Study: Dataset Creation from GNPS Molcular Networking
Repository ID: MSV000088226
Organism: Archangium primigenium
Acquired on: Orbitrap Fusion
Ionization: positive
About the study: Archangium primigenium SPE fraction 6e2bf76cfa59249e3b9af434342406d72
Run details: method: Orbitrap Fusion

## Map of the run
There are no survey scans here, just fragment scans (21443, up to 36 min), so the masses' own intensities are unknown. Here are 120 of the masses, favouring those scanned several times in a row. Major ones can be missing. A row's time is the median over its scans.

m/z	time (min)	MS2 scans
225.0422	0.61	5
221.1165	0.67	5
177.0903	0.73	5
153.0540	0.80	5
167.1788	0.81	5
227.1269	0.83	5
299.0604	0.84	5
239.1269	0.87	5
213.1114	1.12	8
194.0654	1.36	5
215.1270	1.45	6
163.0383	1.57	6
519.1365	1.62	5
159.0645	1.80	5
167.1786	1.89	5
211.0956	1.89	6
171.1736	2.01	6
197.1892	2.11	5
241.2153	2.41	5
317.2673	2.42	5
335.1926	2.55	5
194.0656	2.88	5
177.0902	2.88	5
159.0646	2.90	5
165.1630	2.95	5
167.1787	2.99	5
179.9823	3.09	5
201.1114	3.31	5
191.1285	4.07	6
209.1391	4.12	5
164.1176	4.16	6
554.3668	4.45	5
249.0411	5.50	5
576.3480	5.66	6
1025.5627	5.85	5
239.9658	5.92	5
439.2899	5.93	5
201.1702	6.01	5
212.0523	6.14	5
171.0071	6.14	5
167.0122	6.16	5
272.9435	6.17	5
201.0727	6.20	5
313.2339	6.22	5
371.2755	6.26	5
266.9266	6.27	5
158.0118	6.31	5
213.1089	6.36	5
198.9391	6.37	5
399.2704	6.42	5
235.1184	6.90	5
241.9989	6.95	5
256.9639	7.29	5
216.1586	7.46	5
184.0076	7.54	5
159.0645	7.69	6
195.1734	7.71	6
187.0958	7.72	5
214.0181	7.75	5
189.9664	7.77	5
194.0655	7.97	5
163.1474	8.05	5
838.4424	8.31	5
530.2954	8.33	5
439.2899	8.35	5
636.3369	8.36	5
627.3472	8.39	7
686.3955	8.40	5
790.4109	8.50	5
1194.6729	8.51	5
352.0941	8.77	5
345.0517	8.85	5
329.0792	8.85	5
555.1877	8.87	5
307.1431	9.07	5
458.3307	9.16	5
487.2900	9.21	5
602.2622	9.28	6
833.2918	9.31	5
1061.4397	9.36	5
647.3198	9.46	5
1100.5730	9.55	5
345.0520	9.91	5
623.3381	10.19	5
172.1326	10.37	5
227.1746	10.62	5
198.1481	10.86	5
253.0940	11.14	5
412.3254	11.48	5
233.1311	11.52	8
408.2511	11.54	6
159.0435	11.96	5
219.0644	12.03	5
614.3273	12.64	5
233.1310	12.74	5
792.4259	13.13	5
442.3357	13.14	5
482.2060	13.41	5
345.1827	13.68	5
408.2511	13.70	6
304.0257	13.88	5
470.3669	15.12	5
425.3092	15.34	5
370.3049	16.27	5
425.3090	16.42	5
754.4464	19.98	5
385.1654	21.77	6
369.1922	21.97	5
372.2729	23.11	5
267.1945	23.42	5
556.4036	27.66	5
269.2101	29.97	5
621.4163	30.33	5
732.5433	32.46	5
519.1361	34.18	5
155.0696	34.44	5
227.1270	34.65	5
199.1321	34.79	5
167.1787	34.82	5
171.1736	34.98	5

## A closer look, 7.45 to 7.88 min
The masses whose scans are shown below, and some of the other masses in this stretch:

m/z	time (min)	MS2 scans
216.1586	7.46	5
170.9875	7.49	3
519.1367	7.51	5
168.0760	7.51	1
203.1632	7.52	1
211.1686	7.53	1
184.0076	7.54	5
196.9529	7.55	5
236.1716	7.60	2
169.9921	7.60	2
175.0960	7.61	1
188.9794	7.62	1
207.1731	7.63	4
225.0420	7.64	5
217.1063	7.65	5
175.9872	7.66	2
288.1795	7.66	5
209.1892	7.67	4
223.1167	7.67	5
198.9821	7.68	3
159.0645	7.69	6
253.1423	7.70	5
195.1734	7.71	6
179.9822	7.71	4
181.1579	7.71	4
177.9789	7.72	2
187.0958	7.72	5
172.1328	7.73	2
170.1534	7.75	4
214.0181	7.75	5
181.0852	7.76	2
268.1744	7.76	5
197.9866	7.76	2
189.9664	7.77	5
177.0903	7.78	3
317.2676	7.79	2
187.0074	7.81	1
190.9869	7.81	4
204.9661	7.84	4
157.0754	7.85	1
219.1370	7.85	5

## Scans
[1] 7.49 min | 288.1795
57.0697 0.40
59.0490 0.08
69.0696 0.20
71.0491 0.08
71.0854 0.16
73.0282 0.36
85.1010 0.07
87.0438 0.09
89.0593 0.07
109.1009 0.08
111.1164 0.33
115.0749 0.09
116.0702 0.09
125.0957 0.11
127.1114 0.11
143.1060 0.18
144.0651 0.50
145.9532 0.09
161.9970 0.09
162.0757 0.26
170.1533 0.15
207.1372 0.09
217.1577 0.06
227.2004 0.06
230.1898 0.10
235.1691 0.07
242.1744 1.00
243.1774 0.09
Fragments: 242.1744 C13H24NO3+, 144.0651 C6H10NO3+, 73.0282 C3H5O2+, 57.0697 C4H9+. Ion C14H26NO5+, likely [M+H]+ of C14H25NO5; structure open. (p = 0.97)

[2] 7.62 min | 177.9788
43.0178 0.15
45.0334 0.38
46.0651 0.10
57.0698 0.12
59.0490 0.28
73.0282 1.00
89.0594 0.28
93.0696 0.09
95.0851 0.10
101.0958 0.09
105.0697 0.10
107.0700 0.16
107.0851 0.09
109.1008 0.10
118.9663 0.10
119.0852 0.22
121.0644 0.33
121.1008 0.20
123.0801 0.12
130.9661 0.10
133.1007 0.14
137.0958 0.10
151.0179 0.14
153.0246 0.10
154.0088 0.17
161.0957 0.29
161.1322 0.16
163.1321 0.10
Low-mass fragments fit 43.0178 C2H3O+.

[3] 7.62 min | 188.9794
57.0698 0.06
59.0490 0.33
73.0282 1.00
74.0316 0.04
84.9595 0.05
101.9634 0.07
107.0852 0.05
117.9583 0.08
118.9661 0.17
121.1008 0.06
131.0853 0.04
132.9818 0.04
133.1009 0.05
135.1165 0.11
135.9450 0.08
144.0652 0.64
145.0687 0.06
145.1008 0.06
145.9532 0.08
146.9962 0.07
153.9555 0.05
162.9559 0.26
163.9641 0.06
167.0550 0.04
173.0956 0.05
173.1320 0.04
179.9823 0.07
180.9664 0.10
Unknown.

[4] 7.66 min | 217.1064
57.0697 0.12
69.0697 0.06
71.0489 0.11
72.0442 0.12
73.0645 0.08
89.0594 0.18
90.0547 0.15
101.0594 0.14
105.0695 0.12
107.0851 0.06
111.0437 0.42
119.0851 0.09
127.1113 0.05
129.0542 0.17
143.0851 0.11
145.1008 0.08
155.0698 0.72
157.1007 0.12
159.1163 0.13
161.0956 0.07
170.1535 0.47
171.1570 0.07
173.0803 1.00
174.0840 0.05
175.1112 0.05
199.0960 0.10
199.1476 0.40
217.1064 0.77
Ion C10H17O5+, likely [M+H]+ of C10H16O5; structure open. A better scan would help confirm this. (p = 0.75).
Candidates for C10H16O5 [M+H]+, with the chance of each: 16% Lactone G (AA-DEG), O=C1CCCCC(=O)OCCOCCO1 | 84% other

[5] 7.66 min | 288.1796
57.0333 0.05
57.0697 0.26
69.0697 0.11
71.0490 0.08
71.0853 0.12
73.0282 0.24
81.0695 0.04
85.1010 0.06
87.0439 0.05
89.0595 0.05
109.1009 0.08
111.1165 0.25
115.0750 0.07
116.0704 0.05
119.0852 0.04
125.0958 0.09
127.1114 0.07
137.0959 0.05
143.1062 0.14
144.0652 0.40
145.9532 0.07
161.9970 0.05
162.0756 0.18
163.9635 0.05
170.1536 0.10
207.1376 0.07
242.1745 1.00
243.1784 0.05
Peaks explained: 242.1745 C13H24NO3+, 144.0652 C6H10NO3+. Ion C14H26NO5+, likely [M+H]+ of C14H25NO5; structure open. (p = 0.97)

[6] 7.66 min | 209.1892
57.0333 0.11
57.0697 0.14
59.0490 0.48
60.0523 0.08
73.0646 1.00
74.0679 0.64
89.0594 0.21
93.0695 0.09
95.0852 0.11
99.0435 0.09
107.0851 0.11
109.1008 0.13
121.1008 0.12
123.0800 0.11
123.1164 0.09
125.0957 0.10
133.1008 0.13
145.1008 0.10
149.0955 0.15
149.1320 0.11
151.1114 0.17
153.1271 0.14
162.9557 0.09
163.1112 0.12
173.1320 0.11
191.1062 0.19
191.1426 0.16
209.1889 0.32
Fragment formulas: 151.1114 C10H15O+, 73.0646 C4H9O+, 59.0490 C3H7O+. Ion C14H25O+, likely [M+H]+ of C14H24O; structure open. (p = 0.90)

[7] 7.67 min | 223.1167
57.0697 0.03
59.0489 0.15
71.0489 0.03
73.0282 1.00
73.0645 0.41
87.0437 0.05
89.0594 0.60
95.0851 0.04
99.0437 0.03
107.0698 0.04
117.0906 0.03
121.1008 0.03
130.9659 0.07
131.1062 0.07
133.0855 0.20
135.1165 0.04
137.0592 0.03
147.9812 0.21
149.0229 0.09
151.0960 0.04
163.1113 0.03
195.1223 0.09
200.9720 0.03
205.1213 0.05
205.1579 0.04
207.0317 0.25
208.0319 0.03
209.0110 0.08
Fragment formulas: 195.1223 C8H19O5+, 133.0855 C6H13O3+, 89.0594 C4H9O2+, 73.0645 C4H9O+, 73.0282 C3H5O2+, 59.0489 C3H7O+. Ion C9H19O6+, likely [M+H]+ of C9H18O6; structure open. (p = 0.98).
Candidates for C9H18O6 [M+H]+, with the chance of each: 50% 2-[2-[2-(2-hydroxyethoxy)ethoxy]ethoxy]ethyl formate, O=COCCOCCOCCOCCO | 50% other

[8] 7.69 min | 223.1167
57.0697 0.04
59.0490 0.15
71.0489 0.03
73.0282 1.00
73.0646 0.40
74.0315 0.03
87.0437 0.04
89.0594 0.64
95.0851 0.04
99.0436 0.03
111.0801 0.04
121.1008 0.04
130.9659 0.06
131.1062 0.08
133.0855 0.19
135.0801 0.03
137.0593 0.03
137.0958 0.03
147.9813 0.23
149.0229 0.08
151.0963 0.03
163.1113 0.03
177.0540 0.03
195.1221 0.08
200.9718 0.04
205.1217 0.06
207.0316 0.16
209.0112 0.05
Fragments: 89.0594 C4H9O2+, 73.0282 C3H5O2+. Ion C9H19O6+, likely [M+H]+ of C9H18O6; structure open. (p = 0.98).
Candidates for C9H18O6 [M+H]+, with the chance of each: 50% 2-[2-[2-(2-hydroxyethoxy)ethoxy]ethoxy]ethyl formate, O=COCCOCCOCCOCCO | 50% other

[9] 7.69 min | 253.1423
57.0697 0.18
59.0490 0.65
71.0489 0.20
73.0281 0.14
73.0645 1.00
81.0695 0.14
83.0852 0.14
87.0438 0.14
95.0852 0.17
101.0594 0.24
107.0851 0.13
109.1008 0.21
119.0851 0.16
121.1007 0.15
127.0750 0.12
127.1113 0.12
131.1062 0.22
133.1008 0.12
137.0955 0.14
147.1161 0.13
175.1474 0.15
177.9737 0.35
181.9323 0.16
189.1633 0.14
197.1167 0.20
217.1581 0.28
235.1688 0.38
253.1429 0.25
Fragments: 101.0594 C5H9O2+, 73.0645 C4H9O+, 59.0490 C3H7O+. Ion C14H21O4+, likely [M+H]+ of C14H20O4; structure open. (p = 0.93)

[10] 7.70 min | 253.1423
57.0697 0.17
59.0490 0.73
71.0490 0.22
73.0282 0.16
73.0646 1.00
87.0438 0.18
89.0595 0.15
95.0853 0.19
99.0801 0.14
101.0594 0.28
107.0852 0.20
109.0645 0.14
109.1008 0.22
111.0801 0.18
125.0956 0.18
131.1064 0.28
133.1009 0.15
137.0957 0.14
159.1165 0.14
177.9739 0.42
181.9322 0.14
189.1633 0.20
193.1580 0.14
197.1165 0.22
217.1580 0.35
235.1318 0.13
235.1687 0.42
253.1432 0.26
Fragment formulas: 101.0594 C5H9O2+, 73.0646 C4H9O+, 59.0490 C3H7O+. Ion C14H21O4+, likely [M+H]+ of C14H20O4; structure open. (p = 0.93)

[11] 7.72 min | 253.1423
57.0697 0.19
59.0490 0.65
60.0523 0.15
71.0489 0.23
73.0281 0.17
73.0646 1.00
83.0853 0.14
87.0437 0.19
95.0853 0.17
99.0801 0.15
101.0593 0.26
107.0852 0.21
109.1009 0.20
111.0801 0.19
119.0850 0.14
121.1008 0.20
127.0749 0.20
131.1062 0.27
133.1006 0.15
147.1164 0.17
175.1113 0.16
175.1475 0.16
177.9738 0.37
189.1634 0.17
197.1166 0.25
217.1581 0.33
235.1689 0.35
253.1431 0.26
Fragment formulas: 131.1062 C7H15O2+, 73.0646 C4H9O+, 59.0490 C3H7O+. Ion C14H21O4+, likely [M+H]+ of C14H20O4; structure open. (p = 0.93)

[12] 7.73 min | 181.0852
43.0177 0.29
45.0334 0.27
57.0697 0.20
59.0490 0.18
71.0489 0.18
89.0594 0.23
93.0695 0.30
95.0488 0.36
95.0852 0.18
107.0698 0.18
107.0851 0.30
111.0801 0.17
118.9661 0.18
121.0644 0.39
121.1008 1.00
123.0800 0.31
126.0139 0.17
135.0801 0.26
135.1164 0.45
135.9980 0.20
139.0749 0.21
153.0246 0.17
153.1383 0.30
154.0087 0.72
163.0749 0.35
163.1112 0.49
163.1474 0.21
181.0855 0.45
Assigned ions: 163.0749 C10H11O2+, 121.0644 C8H9O+, 95.0488 C6H7O+. Ion C10H13O3+, likely [M+H]+ of C10H12O3; structure open. (p = 0.94)

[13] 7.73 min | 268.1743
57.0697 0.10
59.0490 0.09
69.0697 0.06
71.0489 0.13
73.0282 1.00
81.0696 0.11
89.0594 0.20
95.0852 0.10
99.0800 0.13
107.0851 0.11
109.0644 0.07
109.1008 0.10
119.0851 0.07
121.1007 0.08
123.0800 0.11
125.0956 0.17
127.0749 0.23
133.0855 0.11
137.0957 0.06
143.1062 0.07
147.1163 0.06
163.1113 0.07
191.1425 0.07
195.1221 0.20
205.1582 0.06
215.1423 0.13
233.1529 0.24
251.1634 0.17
Fragment formulas: 127.0749 C7H11O2+, 89.0594 C4H9O2+, 73.0282 C3H5O2+. Ion C11H26NO6+, likely [M+NH4]+ of C11H22O6; structure open. (p = 0.98)

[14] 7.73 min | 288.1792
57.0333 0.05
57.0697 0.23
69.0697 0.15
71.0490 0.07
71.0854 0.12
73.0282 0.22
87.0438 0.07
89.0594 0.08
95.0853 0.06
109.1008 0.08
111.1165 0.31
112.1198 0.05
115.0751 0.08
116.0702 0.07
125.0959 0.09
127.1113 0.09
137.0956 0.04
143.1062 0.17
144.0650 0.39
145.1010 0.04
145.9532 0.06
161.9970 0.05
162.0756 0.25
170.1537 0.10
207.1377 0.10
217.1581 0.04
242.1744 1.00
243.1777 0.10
Ion C14H26NO5+, likely [M+H]+ of C14H25NO5; structure open. (p = 0.97)

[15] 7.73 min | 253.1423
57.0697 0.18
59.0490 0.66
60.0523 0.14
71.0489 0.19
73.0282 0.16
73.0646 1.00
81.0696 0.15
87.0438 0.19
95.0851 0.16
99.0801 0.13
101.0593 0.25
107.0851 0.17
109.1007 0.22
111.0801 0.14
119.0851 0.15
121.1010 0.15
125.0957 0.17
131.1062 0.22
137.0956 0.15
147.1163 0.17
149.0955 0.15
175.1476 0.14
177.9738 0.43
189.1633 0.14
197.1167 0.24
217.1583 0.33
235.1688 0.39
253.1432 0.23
Fragment formulas: 197.1167 C11H17O3+, 131.1062 C7H15O2+, 109.1007 C8H13+, 101.0593 C5H9O2+, 73.0646 C4H9O+, 59.0490 C3H7O+. Ion C14H21O4+, likely [M+H]+ of C14H20O4; structure open. (p = 0.93)

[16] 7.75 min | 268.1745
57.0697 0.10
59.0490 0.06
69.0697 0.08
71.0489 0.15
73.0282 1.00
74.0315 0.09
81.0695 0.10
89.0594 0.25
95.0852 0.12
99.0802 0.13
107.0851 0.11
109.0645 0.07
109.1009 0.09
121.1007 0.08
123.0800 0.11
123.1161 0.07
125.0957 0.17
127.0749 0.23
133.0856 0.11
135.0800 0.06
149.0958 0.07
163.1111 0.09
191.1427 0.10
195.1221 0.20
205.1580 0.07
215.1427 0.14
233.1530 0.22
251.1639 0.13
Assigned product ions: 195.1221 C8H19O5+, 127.0749 C7H11O2+, 125.0957 C8H13O+, 89.0594 C4H9O2+, 73.0282 C3H5O2+, 71.0489 C4H7O+. Ion C11H26NO6+, likely [M+NH4]+ of C11H22O6; structure open. (p = 0.98)

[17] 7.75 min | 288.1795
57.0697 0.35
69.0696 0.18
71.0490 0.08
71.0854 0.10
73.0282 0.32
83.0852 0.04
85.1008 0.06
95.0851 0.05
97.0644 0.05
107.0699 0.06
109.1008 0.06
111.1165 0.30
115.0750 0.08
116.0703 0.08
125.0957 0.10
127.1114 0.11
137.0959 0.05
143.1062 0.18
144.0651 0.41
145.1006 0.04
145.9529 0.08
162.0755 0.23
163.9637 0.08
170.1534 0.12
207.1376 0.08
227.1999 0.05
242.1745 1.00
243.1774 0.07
Ion C14H26NO5+, likely [M+H]+ of C14H25NO5; structure open. (p = 0.97)

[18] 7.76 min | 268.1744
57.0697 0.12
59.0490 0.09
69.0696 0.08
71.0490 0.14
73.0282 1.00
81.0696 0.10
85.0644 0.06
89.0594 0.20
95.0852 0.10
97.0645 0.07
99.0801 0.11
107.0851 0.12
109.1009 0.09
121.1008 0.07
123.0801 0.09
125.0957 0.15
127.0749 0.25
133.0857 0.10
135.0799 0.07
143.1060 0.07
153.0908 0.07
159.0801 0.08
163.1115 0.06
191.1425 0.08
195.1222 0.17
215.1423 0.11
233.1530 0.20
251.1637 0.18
Assigned ions: 127.0749 C7H11O2+, 89.0594 C4H9O2+, 73.0282 C3H5O2+. Ion C11H26NO6+, likely [M+NH4]+ of C11H22O6; structure open. (p = 0.98)

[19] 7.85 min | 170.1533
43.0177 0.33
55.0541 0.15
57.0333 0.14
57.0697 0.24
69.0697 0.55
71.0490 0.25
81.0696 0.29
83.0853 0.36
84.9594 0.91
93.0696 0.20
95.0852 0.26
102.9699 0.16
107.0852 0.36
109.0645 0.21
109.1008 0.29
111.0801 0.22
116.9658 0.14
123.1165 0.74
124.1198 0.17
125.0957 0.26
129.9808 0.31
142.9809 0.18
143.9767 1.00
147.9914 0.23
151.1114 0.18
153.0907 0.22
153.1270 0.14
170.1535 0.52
Fragment formulas: 123.1165 C9H15+, 107.0852 C8H11+, 83.0853 C6H11+, 81.0696 C6H9+, 69.0697 C5H9+, 43.0177 C2H3O+. Ion C10H20NO+, likely [M+NH4]+ of C10H16O; structure open. (p = 0.94)

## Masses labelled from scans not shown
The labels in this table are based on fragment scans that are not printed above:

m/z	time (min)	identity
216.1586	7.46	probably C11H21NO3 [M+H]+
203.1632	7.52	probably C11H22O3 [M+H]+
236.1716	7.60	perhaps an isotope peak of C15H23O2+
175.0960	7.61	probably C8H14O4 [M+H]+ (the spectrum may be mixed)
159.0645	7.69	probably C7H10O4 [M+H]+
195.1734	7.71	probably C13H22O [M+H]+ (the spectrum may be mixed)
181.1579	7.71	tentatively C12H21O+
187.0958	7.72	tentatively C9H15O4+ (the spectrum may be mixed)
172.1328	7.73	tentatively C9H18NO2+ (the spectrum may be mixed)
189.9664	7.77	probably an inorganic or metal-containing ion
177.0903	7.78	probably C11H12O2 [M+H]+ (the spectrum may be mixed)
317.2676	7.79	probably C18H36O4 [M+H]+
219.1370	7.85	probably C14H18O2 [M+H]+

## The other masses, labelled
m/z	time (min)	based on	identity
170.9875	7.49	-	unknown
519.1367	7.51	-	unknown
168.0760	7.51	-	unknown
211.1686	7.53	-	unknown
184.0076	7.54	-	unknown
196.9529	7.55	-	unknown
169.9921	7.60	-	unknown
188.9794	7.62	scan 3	unknown
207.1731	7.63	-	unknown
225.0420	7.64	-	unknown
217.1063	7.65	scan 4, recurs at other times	probably C10H16O5 [M+H]+ (perhaps background, or a peak's tail)
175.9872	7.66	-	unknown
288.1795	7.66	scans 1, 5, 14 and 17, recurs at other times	probably C14H25NO5 [M+H]+ (perhaps background, or a peak's tail)
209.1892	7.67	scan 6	probably C14H24O [M+H]+
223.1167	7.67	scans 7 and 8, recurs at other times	probably C9H18O6 [M+H]+ (perhaps background, or a peak's tail)
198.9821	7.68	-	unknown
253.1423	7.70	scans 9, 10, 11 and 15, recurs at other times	probably C14H20O4 [M+H]+ (perhaps background, or a peak's tail)
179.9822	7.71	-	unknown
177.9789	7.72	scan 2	unknown
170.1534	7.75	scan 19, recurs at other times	probably C10H16O [M+NH4]+ (perhaps background, or a peak's tail)
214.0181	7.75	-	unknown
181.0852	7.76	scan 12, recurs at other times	probably C10H12O3 [M+H]+ (perhaps background, or a peak's tail)
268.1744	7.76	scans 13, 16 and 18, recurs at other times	probably C11H22O6 [M+NH4]+ (perhaps background, or a peak's tail)
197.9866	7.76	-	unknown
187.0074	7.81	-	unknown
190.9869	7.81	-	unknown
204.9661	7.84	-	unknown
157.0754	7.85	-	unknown